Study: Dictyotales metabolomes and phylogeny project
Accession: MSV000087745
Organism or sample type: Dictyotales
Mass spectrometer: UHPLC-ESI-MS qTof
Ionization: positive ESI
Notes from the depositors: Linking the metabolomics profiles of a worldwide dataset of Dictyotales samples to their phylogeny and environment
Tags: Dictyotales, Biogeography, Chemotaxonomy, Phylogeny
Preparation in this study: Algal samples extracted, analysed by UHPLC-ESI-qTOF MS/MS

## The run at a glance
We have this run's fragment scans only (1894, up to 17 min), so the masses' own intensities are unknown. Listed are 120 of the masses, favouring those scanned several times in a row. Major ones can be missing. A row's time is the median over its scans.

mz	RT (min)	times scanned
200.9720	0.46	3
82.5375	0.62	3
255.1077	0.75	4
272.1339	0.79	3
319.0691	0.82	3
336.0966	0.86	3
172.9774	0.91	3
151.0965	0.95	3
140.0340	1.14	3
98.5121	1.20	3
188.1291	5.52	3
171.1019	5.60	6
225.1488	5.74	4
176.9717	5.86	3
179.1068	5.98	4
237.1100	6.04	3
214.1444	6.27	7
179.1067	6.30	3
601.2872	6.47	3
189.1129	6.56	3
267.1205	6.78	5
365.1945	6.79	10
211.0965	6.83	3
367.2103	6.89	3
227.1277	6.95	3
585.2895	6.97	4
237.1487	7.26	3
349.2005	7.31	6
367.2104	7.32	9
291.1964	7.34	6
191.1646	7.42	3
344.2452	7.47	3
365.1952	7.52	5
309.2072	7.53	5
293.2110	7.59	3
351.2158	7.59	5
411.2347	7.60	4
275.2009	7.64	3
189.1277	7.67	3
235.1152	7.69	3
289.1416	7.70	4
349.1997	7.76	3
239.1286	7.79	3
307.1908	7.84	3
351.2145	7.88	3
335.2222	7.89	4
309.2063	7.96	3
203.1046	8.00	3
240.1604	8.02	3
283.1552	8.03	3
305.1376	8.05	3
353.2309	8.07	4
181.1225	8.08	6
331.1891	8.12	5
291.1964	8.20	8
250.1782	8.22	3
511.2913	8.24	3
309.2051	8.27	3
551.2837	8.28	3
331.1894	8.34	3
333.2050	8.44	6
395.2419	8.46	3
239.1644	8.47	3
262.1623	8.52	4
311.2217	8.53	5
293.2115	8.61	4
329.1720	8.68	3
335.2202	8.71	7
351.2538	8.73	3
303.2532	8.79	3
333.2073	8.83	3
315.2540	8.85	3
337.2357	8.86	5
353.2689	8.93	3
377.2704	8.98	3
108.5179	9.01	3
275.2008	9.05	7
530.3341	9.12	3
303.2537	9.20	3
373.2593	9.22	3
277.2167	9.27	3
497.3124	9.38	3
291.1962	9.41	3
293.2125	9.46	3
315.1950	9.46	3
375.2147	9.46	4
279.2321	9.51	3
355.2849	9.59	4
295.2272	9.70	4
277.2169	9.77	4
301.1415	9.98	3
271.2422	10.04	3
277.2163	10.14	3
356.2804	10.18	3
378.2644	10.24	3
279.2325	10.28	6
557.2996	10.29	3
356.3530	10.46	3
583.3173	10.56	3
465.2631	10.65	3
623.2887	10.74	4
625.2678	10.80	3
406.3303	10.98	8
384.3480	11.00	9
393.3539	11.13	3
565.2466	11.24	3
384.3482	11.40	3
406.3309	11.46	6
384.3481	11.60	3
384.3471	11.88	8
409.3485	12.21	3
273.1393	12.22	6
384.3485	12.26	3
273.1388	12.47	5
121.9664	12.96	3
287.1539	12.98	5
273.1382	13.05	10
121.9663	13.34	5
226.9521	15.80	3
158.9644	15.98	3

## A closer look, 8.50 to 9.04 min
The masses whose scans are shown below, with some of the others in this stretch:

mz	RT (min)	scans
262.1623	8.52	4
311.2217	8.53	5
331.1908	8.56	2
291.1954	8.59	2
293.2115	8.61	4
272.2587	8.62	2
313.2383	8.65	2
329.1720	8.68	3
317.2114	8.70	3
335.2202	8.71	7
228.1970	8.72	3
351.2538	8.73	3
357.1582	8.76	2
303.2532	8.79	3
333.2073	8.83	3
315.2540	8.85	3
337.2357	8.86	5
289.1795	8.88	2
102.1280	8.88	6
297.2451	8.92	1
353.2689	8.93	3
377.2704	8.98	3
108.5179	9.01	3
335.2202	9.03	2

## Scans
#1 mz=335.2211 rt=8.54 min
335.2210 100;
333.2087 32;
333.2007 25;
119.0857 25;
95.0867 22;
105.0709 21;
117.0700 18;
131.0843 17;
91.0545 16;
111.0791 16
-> Composition C20H31O4+; not identified further.

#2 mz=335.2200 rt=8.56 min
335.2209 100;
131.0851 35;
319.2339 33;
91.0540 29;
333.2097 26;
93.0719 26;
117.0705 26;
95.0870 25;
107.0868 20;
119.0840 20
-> Composition C20H31O4+; not identified further. A better scan would help confirm this.

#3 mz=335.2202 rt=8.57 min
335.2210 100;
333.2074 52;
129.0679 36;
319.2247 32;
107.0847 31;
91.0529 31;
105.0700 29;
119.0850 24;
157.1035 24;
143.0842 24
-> Composition C20H31O4+; not identified further. A better scan would help confirm this.

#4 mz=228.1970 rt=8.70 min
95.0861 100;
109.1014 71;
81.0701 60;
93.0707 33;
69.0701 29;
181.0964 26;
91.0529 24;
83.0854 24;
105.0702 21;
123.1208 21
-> Composition C13H26NO2+; not identified further. A better scan would help confirm this. Confidence 0.95.
Peak assignments:
  69.0701 = C5H9+
  81.0701 = C6H9+
  83.0854 = C6H11+
  93.0707 = C7H9+
  95.0861 = C7H11+
  105.0702 = C8H9+
  109.1014 = C8H13+

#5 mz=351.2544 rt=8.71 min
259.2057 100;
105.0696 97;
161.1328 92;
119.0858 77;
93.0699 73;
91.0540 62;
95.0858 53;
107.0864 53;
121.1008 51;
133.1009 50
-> A weak lead: MG 18:4, C21H34O4, [M+H]+. Confidence 0.68.
Peak assignments:
  91.0540 = C7H7+
  93.0699 = C7H9+
  95.0858 = C7H11+
  105.0696 = C8H9+
  107.0864 = C8H11+
  119.0858 = C9H11+
  121.1008 = C9H13+
  133.1009 = C10H13+
  161.1328 = C12H17+
  259.2057 = C18H27O+ (loss of C3H8O3)

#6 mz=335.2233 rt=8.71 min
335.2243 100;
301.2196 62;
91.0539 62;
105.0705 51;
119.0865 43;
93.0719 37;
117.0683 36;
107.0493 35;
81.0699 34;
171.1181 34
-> Fragments with one fitting formula: 107.0493 C7H7O+, 105.0705 C8H9+, 91.0539 C7H7+, 81.0699 C6H9+. Formula: undetermined. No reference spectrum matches.

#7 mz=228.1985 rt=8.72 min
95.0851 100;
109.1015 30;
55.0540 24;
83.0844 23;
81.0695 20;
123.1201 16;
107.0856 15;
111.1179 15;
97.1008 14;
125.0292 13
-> Formula: undetermined. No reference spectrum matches.

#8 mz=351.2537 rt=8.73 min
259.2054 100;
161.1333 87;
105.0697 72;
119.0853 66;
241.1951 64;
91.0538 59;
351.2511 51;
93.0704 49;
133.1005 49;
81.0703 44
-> Level 3: related to MG 18:3, with -H2 (-2.0157 Da). 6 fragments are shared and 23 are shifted. So [M+H]+ of C21H34O4. The formula is firmer than the structure.
Peak assignments:
  81.0703 = C6H9+
  91.0538 = C7H7+
  93.0704 = C7H9+
  105.0697 = C8H9+
  119.0853 = C9H11+
  133.1005 = C10H13+
  161.1333 = C12H17+
  241.1951 = C18H25+
  259.2054 = C18H27O+ (loss of C3H8O3)
  351.2511 = C21H35O4+ (precursor)

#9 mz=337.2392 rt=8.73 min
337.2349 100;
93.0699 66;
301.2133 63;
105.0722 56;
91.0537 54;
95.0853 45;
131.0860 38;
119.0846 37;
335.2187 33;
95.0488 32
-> Fragments with one fitting formula: 131.0860 C10H11+, 95.0853 C7H11+, 93.0699 C7H9+, 91.0537 C7H7+. Formula: undetermined. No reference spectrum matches.

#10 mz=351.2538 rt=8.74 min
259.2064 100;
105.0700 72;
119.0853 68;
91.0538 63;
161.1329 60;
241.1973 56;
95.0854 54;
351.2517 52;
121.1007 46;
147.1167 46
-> A weak lead: MG 18:4, C21H34O4, [M+H]+. Confidence 0.68.
Peak assignments:
  91.0538 = C7H7+
  95.0854 = C7H11+
  105.0700 = C8H9+
  119.0853 = C9H11+
  121.1007 = C9H13+
  147.1167 = C11H15+
  161.1329 = C12H17+
  259.2064 = C18H27O+ (loss of C3H8O3)
  351.2517 = C21H35O4+ (precursor)

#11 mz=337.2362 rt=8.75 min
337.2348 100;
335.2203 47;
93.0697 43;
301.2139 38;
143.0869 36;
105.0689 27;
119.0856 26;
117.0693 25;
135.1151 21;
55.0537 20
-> Fragments with one fitting formula: 119.0856 C9H11+, 93.0697 C7H9+, 55.0537 C4H7+. Formula: undetermined. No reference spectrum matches.

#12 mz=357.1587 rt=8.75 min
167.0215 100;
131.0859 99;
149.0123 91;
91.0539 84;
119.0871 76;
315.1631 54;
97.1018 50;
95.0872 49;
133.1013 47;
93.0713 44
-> Fragments with one fitting formula: 133.1013 C10H13+, 131.0859 C10H11+, 97.1018 C7H13+, 91.0539 C7H7+. Formula: undetermined. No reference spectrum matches.

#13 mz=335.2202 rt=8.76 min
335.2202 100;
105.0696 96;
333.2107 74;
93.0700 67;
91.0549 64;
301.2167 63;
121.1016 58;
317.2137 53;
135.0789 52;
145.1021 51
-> Best ion formula, uncertain: C20H31O4+. A better scan would help confirm this.

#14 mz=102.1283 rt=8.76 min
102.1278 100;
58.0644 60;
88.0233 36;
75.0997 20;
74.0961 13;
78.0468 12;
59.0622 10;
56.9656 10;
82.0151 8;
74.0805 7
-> Mass differences fit C2H4 to 74.0961. Fragments with one fitting formula: 74.0961 C4H12N+. Formula: undetermined. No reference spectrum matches.

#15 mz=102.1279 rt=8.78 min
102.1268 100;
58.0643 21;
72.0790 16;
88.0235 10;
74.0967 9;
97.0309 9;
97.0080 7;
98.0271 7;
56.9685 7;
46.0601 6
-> Ion C6H16N+, likely [M+H]+ of C6H15N; structure open.

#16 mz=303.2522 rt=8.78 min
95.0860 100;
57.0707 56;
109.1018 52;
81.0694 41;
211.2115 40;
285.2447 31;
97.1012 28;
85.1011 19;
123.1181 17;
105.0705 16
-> Ion C17H35O4+, likely [M+H]+ of C17H34O4; structure open. Confidence 0.94. Likely class: Glycerolipids.
Peak assignments:
  57.0707 = C4H9+
  81.0694 = C6H9+
  85.1011 = C6H13+
  95.0860 = C7H11+
  97.1012 = C7H13+
  105.0705 = C8H9+
  109.1018 = C8H13+

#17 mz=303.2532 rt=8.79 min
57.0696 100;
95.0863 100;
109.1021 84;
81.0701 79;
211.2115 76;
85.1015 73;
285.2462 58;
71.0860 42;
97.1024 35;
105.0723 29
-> Ion C17H35O4+, likely [M+H]+ of C17H34O4; structure open. Confidence 0.95.
Peak assignments:
  57.0696 = C4H9+
  71.0860 = C5H11+
  81.0701 = C6H9+
  85.1015 = C6H13+
  95.0863 = C7H11+
  109.1021 = C8H13+

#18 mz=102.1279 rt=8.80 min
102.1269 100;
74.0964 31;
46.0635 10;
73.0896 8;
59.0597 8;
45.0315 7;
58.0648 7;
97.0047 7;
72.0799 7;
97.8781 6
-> Ion C6H16N+, likely [M+H]+ of C6H15N; structure open.

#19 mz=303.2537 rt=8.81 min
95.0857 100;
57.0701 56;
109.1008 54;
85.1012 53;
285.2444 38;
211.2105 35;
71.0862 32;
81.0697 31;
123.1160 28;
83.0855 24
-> Ion C17H35O4+, likely [M+H]+ of C17H34O4; structure open. Confidence 0.94.
Peak assignments:
  57.0701 = C4H9+
  71.0862 = C5H11+
  81.0697 = C6H9+
  83.0855 = C6H11+
  85.1012 = C6H13+
  95.0857 = C7H11+
  109.1008 = C8H13+
  123.1160 = C9H15+

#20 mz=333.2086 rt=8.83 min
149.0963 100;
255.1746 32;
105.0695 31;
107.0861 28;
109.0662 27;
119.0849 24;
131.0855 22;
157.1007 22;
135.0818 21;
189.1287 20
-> Fragments with one fitting formula: 157.1007 C12H13+, 131.0855 C10H11+, 107.0861 C8H11+, 105.0695 C8H9+. Formula: undetermined. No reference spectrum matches.

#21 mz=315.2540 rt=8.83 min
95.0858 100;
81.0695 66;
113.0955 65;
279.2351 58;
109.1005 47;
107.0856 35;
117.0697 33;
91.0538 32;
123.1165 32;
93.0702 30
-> Best ion formula, uncertain: C18H35O4+. Confidence 0.79.
Peak assignments:
  81.0695 = C6H9+
  91.0538 = C7H7+
  93.0702 = C7H9+
  95.0858 = C7H11+
  107.0856 = C8H11+
  109.1005 = C8H13+
  113.0955 = C7H13O+
  117.0697 = C9H9+
  123.1165 = C9H15+

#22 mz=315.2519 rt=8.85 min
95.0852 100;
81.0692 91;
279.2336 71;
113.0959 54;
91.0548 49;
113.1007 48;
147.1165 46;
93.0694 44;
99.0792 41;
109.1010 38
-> Best ion formula, uncertain: C18H35O4+.

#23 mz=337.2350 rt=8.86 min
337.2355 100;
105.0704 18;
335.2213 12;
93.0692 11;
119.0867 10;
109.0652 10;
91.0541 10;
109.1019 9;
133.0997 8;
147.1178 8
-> Best ion formula, uncertain: C18H34NaO4+. Confidence 0.57.
Peak assignments:
  91.0541 = C7H7+
  93.0692 = C7H9+
  105.0704 = C8H9+
  109.0652 = C7H9O+
  109.1019 = C8H13+
  147.1178 = C11H15+
  337.2355 = C18H34NaO4+ (precursor)

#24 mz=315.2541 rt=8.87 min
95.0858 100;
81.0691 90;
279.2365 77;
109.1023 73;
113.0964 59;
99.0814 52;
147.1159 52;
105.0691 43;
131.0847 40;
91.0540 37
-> Best ion formula, uncertain: C18H35O4+. A better scan would help confirm this. Confidence 0.81.
Peak assignments:
  81.0691 = C6H9+
  91.0540 = C7H7+
  95.0858 = C7H11+
  99.0814 = C6H11O+
  105.0691 = C8H9+
  109.1023 = C8H13+
  113.0964 = C7H13O+
  131.0847 = C10H11+

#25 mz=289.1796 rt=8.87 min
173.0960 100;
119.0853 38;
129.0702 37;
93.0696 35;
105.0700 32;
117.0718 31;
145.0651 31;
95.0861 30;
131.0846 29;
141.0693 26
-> Composition C18H25O3+; not identified further. Confidence 1.00.
Peak assignments:
  93.0696 = C7H9+
  95.0861 = C7H11+
  105.0700 = C8H9+
  119.0853 = C9H11+
  129.0702 = C10H9+
  141.0693 = C11H9+
  145.0651 = C10H9O+
  173.0960 = C12H13O+

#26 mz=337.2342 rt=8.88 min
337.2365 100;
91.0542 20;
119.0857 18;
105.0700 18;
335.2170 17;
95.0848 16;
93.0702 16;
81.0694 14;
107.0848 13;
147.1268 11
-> Best ion formula, uncertain: C18H34NaO4+. Another ion of the same compound would help confirm this. Confidence 0.77.
Peak assignments:
  81.0694 = C6H9+
  91.0542 = C7H7+
  93.0702 = C7H9+
  95.0848 = C7H11+
  105.0700 = C8H9+
  107.0848 = C8H11+
  119.0857 = C9H11+

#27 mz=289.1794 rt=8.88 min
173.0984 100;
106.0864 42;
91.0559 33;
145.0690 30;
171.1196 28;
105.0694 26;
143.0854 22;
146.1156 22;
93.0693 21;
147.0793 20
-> Best ion formula, uncertain: C18H25O3+. Much of the strong signal is not assigned to this ion.

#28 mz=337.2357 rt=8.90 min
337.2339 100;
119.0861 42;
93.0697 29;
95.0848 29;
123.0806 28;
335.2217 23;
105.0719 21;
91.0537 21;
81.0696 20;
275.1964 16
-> Fragments with one fitting formula: 123.0806 C8H11O+, 119.0861 C9H11+, 93.0697 C7H9+, 91.0537 C7H7+, 81.0696 C6H9+. Formula: undetermined. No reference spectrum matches.

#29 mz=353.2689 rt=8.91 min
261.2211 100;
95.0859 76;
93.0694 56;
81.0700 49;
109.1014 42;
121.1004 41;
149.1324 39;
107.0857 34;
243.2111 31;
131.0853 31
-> A weak lead: MG 18:3, C21H36O4, [M+H]+. Confidence 0.56.
Peak assignments:
  81.0700 = C6H9+
  93.0694 = C7H9+
  95.0859 = C7H11+
  107.0857 = C8H11+
  109.1014 = C8H13+
  121.1004 = C9H13+
  131.0853 = C10H11+
  149.1324 = C11H17+
  243.2111 = C18H27+
  261.2211 = C18H29O+ (loss of C3H8O3)

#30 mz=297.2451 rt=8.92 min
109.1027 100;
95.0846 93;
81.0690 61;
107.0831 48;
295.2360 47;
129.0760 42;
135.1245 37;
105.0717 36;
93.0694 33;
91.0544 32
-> Fragments with one fitting formula: 93.0694 C7H9+, 91.0544 C7H7+. Formula: undetermined. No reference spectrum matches.

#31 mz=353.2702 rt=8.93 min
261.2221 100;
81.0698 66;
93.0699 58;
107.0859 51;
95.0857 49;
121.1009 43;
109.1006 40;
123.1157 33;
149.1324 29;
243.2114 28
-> A weak lead: MG 18:3, C21H36O4, [M+H]+. Confidence 0.56.
Peak assignments:
  81.0698 = C6H9+
  93.0699 = C7H9+
  95.0857 = C7H11+
  107.0859 = C8H11+
  109.1006 = C8H13+
  121.1009 = C9H13+
  149.1324 = C11H17+
  243.2114 = C18H27+
  261.2221 = C18H29O+ (loss of C3H8O3)

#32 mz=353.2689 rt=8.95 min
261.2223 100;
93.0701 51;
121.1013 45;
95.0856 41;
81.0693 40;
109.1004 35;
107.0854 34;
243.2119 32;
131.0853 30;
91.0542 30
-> A weak lead: MG 18:3, C21H36O4, [M+H]+. Confidence 0.56.
Peak assignments:
  81.0693 = C6H9+
  91.0542 = C7H7+
  93.0701 = C7H9+
  95.0856 = C7H11+
  107.0854 = C8H11+
  109.1004 = C8H13+
  121.1013 = C9H13+
  131.0853 = C10H11+
  243.2119 = C18H27+
  261.2223 = C18H29O+ (loss of C3H8O3)

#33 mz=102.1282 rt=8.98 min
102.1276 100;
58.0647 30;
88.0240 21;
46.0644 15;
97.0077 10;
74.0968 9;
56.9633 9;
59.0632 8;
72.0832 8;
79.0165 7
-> Tentatively Triethylamine, CCN(CC)CC (C6H15N, [M+H]+).

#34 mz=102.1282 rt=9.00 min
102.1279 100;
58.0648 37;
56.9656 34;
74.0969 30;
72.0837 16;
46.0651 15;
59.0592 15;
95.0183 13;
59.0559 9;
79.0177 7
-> Tentatively Triethylamine, CCN(CC)CC (C6H15N, [M+H]+).

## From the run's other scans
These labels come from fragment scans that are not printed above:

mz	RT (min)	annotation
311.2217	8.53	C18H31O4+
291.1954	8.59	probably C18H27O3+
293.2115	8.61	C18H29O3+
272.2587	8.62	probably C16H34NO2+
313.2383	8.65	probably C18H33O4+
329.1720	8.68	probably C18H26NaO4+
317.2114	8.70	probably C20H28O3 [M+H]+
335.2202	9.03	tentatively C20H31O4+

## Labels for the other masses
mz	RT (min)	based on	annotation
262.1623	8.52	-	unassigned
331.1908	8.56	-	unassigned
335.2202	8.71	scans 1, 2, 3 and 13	probably C20H31O4+
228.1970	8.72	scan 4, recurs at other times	probably C13H26NO2+ (perhaps background, or a peak's tail)
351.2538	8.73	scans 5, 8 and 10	tentatively MG 18:4, C21H34O4 [M+H]+
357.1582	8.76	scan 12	unassigned
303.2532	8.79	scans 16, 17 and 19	probably C17H34O4 [M+H]+
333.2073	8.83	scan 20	unassigned
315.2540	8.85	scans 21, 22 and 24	tentatively C18H35O4+
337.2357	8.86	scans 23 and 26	tentatively C18H34NaO4+
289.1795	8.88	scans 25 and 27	C18H25O3+
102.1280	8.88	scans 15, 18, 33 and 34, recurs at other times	tentatively Triethylamine, C6H15N [M+H]+, usually a lab contaminant (perhaps background, or a peak's tail)
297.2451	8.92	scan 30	unassigned
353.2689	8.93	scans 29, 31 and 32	tentatively MG 18:3, C21H36O4 [M+H]+
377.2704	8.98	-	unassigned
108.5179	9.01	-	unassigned